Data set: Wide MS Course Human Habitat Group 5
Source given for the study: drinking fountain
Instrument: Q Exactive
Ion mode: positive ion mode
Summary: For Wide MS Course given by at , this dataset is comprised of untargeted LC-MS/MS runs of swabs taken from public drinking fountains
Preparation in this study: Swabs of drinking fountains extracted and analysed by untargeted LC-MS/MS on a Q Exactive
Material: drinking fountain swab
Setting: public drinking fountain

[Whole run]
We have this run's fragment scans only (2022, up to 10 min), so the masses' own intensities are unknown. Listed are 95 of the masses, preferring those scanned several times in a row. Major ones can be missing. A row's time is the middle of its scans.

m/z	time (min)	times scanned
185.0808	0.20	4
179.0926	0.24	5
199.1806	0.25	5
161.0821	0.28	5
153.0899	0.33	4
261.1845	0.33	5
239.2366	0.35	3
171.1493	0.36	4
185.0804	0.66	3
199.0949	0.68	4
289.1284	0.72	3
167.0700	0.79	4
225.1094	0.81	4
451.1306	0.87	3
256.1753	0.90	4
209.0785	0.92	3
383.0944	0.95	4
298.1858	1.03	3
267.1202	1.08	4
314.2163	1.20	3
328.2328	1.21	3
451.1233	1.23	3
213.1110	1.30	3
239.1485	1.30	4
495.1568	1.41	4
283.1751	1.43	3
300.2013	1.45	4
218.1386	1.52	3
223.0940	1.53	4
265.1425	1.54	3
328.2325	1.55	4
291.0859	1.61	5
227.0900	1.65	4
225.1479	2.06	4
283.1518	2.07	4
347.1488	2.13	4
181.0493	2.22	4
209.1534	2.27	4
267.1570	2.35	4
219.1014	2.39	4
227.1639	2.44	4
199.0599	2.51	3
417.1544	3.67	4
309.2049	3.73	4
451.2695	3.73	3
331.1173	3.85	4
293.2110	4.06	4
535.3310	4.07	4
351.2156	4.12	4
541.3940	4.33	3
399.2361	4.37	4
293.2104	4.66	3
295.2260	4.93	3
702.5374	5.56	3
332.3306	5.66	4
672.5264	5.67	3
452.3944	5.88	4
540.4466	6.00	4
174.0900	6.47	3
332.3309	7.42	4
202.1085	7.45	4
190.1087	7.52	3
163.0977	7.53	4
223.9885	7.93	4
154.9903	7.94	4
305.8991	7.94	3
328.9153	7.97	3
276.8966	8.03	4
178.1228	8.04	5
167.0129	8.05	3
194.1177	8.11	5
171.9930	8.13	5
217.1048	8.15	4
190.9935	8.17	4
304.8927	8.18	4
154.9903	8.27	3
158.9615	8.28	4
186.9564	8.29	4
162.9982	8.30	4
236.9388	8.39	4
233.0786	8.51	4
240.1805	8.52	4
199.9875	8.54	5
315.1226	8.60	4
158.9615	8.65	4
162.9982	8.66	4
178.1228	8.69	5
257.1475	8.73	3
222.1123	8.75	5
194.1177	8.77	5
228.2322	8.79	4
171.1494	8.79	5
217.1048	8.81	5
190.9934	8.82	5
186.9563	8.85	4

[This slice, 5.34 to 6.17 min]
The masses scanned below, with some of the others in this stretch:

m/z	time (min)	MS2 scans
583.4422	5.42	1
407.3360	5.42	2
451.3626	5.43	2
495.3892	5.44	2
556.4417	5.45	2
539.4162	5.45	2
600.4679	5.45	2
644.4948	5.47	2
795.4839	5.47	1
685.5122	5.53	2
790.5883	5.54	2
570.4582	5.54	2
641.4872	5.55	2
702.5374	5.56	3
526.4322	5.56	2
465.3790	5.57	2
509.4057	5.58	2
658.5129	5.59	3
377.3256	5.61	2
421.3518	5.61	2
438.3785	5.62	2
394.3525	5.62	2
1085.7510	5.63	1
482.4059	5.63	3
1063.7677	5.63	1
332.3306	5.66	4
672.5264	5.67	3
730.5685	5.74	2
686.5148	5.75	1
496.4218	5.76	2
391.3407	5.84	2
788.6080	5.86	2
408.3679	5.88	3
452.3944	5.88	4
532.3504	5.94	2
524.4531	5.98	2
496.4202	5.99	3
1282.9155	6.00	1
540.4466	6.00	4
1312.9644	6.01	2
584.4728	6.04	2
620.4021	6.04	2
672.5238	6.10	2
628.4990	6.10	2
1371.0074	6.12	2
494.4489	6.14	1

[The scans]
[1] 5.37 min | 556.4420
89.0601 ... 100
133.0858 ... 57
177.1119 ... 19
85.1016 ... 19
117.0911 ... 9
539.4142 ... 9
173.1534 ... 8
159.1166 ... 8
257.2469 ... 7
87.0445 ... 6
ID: Composition C28H62NO9+; not identified further. (p = 1.00). Class: Organooxygen compounds.
Peaks:
539.4142 C28H59O9+ (NH3 lost)
257.2469 C16H33O2+
177.1119 C8H17O4+
173.1534 C10H21O2+
159.1166 C12H15+
117.0911 C6H13O2+
89.0601 C4H9O2+
87.0445 C4H7O2+
85.1016 C6H13+

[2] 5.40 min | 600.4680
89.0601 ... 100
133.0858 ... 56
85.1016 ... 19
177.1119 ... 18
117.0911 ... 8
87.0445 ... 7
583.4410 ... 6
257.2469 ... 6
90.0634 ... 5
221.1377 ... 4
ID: C30H66NO10+; most likely C30H62O10 as [M+NH4]+. No structure assigned. (p = 0.97). Class: Organooxygen compounds.
Peaks:
583.4410 C30H63O10+ (NH3 lost)
257.2469 C16H33O2+
221.1377 C10H21O5+
177.1119 C8H17O4+
117.0911 C6H13O2+
89.0601 C4H9O2+
87.0445 C4H7O2+
85.1016 C6H13+
Possible structures for C30H62O10 [M+NH4]+ (probability):
0.51 CCCCCCCCCCOCC(C)OCC(C)OCCOCCOCCOCCOCCOCCOCCO
0.03 Polidocanol, CCCCCCCCCCCCOCCOCCOCCOCCOCCOCCOCCOCCOCCO
0.46 not listed

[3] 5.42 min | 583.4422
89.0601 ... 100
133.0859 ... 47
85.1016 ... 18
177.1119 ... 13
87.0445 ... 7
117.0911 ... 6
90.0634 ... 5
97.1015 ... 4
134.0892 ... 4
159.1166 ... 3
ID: Elutes with scan 2, and together they fit one molecule, C30H62O10, as [M+NH4]+ there and [M+H]+ here. [M+H]+ of C30H62O10; probably Polidocanol, CCCCCCCCCCCCOCCOCCOCCOCCOCCOCCOCCOCCOCCO or a near isomer. (p = 0.83). Class: Organooxygen compounds.
Peaks:
177.1119 C8H17O4+
117.0911 C6H13O2+
97.1015 C7H13+
89.0601 C4H9O2+
87.0445 C4H7O2+
85.1016 C6H13+

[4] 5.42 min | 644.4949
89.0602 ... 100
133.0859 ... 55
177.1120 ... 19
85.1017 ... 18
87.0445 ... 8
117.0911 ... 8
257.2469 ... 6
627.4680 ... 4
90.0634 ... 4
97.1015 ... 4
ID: Composition C32H70NO11+; not identified further. (p = 0.99). Class: Organooxygen compounds.
Peaks:
627.4680 C32H67O11+ (NH3 lost)
257.2469 C16H33O2+
177.1120 C8H17O4+
117.0911 C6H13O2+
97.1015 C7H13+
89.0602 C4H9O2+
87.0445 C4H7O2+
85.1017 C6H13+

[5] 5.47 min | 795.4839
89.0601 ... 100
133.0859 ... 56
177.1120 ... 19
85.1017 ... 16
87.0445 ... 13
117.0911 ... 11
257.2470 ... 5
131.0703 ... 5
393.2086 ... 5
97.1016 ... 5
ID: By mass alone: 117.0911 C6H13O2+, 89.0601 C4H9O2+, 87.0445 C4H7O2+, 85.1017 C6H13+. Possible markers: 89.0601 (polyethylene glycol unit).

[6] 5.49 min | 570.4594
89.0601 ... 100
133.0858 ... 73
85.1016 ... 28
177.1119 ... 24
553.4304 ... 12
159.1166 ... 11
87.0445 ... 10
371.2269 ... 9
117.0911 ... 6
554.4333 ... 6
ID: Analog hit: Polidocanol | CCCCCCCCCCCCOCCOCCOCCOCCOCCOCCOCCOCCOCCO | [M+NH4]+ | delta -30.0106 | -CH2O. Ion C29H64NO9+, neutral C29H60O9. The link is tentative.
Peaks:
553.4304 C29H61O9+ (NH3 lost)
371.2269 C16H35O9+
177.1119 C8H17O4+
117.0911 C6H13O2+
89.0601 C4H9O2+
87.0445 C4H7O2+
85.1016 C6H13+

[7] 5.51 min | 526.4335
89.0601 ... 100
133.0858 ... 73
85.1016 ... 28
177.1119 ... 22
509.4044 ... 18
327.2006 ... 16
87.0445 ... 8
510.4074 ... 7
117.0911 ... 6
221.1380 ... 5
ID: C27H60NO8+; most likely C27H56O8 as [M+NH4]+. No structure assigned. (p = 0.95). Class: Organooxygen compounds.
Peaks:
509.4044 C27H57O8+ (NH3 lost)
327.2006 C14H31O8+
117.0911 C6H13O2+
87.0445 C4H7O2+
85.1016 C6H13+
Possible structures for C27H56O8 [M+NH4]+ (probability):
0.19 CCCCCCCCCCCCCOCCOCCOCCOCCOCCOCCOCCO
0.10 CCCCCCCCCCCC(C)OCCOCCOCCOCCOCCOCCOCCO (in silico)
0.71 not listed

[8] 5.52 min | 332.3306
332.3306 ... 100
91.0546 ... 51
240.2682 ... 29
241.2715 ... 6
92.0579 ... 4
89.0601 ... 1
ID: Benzyl-dimethyl-tetradecylammonium, CCCCCCCCCCCCCC[N+](C)(C)Cc1ccccc1 or a close isomer (C23H42N, [M]+). (p = 0.94). Class: Benzene and substituted derivatives.
Peaks:
332.3306 C23H42N+ precursor
240.2682 C16H34N+ (C7H8 lost)
91.0546 C7H7+

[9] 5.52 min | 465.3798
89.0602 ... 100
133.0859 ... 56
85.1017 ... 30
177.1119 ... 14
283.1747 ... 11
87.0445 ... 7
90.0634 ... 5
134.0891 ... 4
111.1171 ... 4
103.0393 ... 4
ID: C25H53O7+; most likely C25H52O7 as [M+H]+. No structure assigned. (p = 0.99). Class: Organooxygen compounds.
Peaks:
283.1747 C12H27O7+
87.0445 C4H7O2+
85.1017 C6H13+

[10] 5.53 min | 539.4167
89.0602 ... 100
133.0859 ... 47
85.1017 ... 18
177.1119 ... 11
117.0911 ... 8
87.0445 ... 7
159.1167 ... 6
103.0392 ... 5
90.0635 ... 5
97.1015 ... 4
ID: Composition C28H59O9+; not identified further. (p = 0.95). Class: Organooxygen compounds.
Peaks:
177.1119 C8H17O4+
159.1167 C12H15+
117.0911 C6H13O2+
103.0392 C4H7O3+
97.1015 C7H13+
89.0602 C4H9O2+
87.0445 C4H7O2+
85.1017 C6H13+

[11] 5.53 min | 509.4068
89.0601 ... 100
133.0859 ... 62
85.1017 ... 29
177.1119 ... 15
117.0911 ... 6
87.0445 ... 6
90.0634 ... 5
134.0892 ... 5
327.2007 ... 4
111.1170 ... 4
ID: Appears at about the same time as scan 7, and the two masses fit one molecule, C27H56O8, as [M+NH4]+ there and [M+H]+ here. That would make the ion C27H57O8+.
Peaks:
327.2007 C14H31O8+
117.0911 C6H13O2+
87.0445 C4H7O2+
85.1017 C6H13+
Possible structures for C27H56O8 [M+H]+ (probability):
0.13 CCCCCCCCCCCCCOCCOCCOCCOCCOCCOCCOCCO
0.09 CC(C)CCCCCCCCCCOCCOCCOCCOCCOCCOCCOCCO
0.78 not listed

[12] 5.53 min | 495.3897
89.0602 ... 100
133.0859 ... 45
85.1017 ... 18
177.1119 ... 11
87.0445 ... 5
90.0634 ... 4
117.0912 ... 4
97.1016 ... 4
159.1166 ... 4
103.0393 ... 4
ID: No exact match. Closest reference: Laureth-5, CCCCCCCCCCCCOCCOCCOCCOCCOCCO ([M+H]+ 407.3367), shifted by +88.0524 (+C4H8O2). Formula C26H54O8, [M+H]+. The link is tentative.
Peaks:
177.1119 C8H17O4+
117.0912 C6H13O2+
97.1016 C7H13+
89.0602 C4H9O2+
87.0445 C4H7O2+
85.1017 C6H13+

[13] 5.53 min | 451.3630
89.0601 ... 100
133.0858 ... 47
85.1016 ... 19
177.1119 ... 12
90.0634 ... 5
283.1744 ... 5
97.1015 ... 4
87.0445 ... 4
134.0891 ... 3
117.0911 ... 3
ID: Composition C24H51O7+; not identified further. (p = 1.00). Class: Organooxygen compounds.
Peaks:
283.1744 C12H27O7+
97.1015 C7H13+
85.1016 C6H13+

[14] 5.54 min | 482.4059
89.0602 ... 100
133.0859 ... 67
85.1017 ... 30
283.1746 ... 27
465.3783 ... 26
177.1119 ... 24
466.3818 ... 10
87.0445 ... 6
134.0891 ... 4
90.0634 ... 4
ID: Comes out with scan 9, and the two masses fit one molecule, C25H52O7, as [M+H]+ there and [M+NH4]+ here. That would make the ion C25H56NO7+.
Peaks:
465.3783 C25H53O7+ (NH3 lost)
283.1746 C12H27O7+
87.0445 C4H7O2+
85.1017 C6H13+

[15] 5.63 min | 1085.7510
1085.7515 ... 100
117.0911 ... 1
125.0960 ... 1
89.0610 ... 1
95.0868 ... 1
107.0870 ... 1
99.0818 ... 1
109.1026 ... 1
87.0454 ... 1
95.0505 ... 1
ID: Tentative composition C54H110NaO19+. This ion alone may not settle the call.

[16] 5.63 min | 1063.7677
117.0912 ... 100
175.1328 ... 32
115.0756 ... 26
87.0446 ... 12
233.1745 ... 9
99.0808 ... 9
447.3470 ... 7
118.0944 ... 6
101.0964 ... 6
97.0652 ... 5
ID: Tentatively CC(O)COC(C)COC(C)COC(C)COC(C)COC(C)COC(C)COC(C)COC(C)COC(C)COC(C)COC(C)COC(C)COC(C)COC(C)COC(C)COC(C)COC(C)CO (C54H110O19, [M+H]+). (p = 0.52). Class: Organooxygen compounds.
Peaks:
447.3470 C28H47O4+
233.1745 C12H25O4+
175.1328 C9H19O3+
117.0912 C6H13O2+
115.0756 C6H11O2+
101.0964 C6H13O+
99.0808 C6H11O+
97.0652 C6H9O+
87.0446 C4H7O2+
Possible structures for C54H110O19 [M+H]+ (probability):
0.52 CC(O)COC(C)COC(C)COC(C)COC(C)COC(C)COC(C)COC(C)COC(C)COC(C)COC(C)COC(C)COC(C)COC(C)COC(C)COC(C)COC(C)COC(C)CO
0.48 not listed

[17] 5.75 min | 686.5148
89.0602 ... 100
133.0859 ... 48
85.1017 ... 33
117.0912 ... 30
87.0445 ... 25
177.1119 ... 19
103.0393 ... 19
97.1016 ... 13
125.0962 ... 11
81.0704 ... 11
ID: By mass alone: 125.0962 C8H13O+, 117.0912 C6H13O2+, 103.0393 C4H7O3+, 97.1016 C7H13+, 89.0602 C4H9O2+, 87.0445 C4H7O2+, 85.1017 C6H13+, 81.0704 C6H9+. Possible markers: 89.0602 (polyethylene glycol unit).

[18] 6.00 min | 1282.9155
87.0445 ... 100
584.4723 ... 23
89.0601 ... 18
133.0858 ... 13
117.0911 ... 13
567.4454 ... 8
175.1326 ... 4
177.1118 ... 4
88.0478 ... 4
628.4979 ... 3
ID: By mass alone: 117.0911 C6H13O2+, 89.0601 C4H9O2+, 87.0445 C4H7O2+. Possible markers: 89.0601 (polyethylene glycol unit).

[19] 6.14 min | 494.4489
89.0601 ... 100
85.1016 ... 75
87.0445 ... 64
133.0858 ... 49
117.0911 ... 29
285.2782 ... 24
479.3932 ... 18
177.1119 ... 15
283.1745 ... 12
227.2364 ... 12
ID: By mass alone: 117.0911 C6H13O2+, 89.0601 C4H9O2+, 87.0445 C4H7O2+, 85.1016 C6H13+. Possible markers: 89.0601 (polyethylene glycol unit).

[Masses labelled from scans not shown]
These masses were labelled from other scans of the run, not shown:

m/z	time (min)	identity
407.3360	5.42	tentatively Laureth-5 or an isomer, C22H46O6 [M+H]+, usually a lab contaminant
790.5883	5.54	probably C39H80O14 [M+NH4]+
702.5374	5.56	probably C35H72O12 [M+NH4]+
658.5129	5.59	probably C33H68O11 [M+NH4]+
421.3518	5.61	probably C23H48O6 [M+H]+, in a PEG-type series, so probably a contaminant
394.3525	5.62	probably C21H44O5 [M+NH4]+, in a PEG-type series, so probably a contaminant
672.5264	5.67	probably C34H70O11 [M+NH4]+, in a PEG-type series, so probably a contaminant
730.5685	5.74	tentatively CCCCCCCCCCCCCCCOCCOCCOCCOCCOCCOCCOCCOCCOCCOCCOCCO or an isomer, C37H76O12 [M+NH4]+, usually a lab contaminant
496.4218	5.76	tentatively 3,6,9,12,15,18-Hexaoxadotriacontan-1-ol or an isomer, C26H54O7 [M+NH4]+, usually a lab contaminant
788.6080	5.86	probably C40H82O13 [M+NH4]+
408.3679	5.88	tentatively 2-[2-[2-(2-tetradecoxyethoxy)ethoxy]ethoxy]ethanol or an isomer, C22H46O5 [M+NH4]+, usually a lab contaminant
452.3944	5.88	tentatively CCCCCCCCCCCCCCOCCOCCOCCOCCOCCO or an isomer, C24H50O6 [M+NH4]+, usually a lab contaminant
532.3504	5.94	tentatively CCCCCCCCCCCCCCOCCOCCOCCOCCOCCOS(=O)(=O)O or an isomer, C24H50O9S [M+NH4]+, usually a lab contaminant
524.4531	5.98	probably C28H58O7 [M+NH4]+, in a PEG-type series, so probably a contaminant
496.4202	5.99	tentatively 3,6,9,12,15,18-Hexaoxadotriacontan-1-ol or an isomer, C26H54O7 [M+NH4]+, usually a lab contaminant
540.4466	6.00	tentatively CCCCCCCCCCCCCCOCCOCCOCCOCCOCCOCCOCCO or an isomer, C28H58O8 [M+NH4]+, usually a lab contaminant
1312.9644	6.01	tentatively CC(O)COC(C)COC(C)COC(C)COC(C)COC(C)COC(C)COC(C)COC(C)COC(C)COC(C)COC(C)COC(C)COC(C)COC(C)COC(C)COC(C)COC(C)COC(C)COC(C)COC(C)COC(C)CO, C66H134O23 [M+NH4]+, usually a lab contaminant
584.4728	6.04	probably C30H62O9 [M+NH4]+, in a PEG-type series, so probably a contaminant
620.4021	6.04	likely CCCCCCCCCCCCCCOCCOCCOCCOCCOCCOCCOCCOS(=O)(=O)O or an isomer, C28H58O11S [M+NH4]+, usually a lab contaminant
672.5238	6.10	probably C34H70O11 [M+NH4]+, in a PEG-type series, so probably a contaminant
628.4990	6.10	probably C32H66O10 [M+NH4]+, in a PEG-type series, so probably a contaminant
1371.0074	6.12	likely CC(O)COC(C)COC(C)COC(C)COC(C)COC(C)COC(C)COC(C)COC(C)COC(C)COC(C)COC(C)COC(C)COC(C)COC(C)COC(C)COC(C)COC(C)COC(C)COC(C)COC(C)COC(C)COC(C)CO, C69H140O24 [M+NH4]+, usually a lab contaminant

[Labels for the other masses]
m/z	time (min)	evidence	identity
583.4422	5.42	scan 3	likely Polidocanol or an isomer, C30H62O10 [M+H]+, usually a lab contaminant
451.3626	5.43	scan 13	C24H51O7+, in a PEG-type series, so probably a contaminant
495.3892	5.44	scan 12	probably C26H54O8 [M+H]+, in a PEG-type series, so probably a contaminant
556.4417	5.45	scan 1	C28H62NO9+, in a PEG-type series, so probably a contaminant
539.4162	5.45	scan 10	C28H59O9+, in a PEG-type series, so probably a contaminant
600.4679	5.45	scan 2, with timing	probably [M+NH4]+ of the molecule that gives 583.4422 (likely Polidocanol or an isomer), usually a lab contaminant
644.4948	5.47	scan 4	C32H70NO11+, in a PEG-type series, so probably a contaminant
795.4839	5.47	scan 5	unknown
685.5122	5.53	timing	probably [M+H]+ of the molecule that gives 702.5374 (C35H72O12)
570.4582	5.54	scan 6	probably C29H60O9 [M+NH4]+, in a PEG-type series, so probably a contaminant
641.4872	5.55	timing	probably [M+H]+ of the molecule that gives 658.5129 (C33H68O11)
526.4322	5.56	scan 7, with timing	probably [M+NH4]+ of the molecule that gives 509.4057 (C27H56O8), in a PEG-type series, so probably a contaminant
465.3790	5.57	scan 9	probably C25H52O7 [M+H]+, in a PEG-type series, so probably a contaminant
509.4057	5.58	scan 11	probably C27H56O8 [M+H]+, in a PEG-type series, so probably a contaminant
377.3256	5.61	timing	probably [M+H]+ of the molecule that gives 394.3525 (C21H44O5), in a PEG-type series, so probably a contaminant
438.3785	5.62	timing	probably [M+NH4]+ of the molecule that gives 421.3518 (C23H48O6), in a PEG-type series, so probably a contaminant
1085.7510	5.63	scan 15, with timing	probably [M+Na]+ of the molecule that gives 1063.7677 (C54H110O19), usually a lab contaminant
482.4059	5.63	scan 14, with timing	probably [M+NH4]+ of the molecule that gives 465.3790 (C25H52O7), in a PEG-type series, so probably a contaminant
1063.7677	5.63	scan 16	tentatively CC(O)COC(C)COC(C)COC(C)COC(C)COC(C)COC(C)COC(C)COC(C)COC(C)COC(C)COC(C)COC(C)COC(C)COC(C)COC(C)COC(C)COC(C)CO, C54H110O19 [M+H]+, usually a lab contaminant
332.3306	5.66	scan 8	Benzyl-dimethyl-tetradecylammonium or an isomer, C23H42N [M]+, usually a lab contaminant
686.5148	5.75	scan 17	unknown
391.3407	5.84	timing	probably [M+H]+ of the molecule that gives 408.3679 (C22H46O5), usually a lab contaminant
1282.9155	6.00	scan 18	unknown
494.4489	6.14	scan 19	unknown

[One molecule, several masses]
- At 5.42 min, 2 masses probably come from one molecule, likely Polidocanol or an isomer (C30H62O10), usually a lab contaminant: 583.4422 [M+H]+ and 600.4679 [M+NH4]+.
- At 5.56 min, 2 masses probably come from one molecule, C35H72O12: 702.5374 [M+NH4]+ and 685.5122 [M+H]+.
- At 5.57 min, 2 masses probably come from one molecule, C25H52O7, in a PEG-type series, so probably a contaminant: 465.3790 [M+H]+ and 482.4059 [M+NH4]+.
- At 5.58 min, 2 masses probably come from one molecule, C27H56O8, in a PEG-type series, so probably a contaminant: 509.4057 [M+H]+ and 526.4322 [M+NH4]+.
- At 5.59 min, 2 masses probably come from one molecule, C33H68O11: 658.5129 [M+NH4]+ and 641.4872 [M+H]+.
- At 5.61 min, 2 masses probably come from one molecule, C23H48O6, in a PEG-type series, so probably a contaminant: 421.3518 [M+H]+ and 438.3785 [M+NH4]+.
- At 5.62 min, 2 masses probably come from one molecule, C21H44O5, in a PEG-type series, so probably a contaminant: 394.3525 [M+NH4]+ and 377.3256 [M+H]+.
- At 5.63 min, 2 masses probably come from one molecule, tentatively CC(O)COC(C)COC(C)COC(C)COC(C)COC(C)COC(C)COC(C)COC(C)COC(C)COC(C)COC(C)COC(C)COC(C)COC(C)COC(C)COC(C)COC(C)CO (C54H110O19), usually a lab contaminant: 1063.7677 [M+H]+ and 1085.7510 [M+Na]+.
- At 5.88 min, 2 masses probably come from one molecule, tentatively 2-[2-[2-(2-tetradecoxyethoxy)ethoxy]ethoxy]ethanol or an isomer (C22H46O5), usually a lab contaminant: 408.3679 [M+NH4]+ and 391.3407 [M+H]+.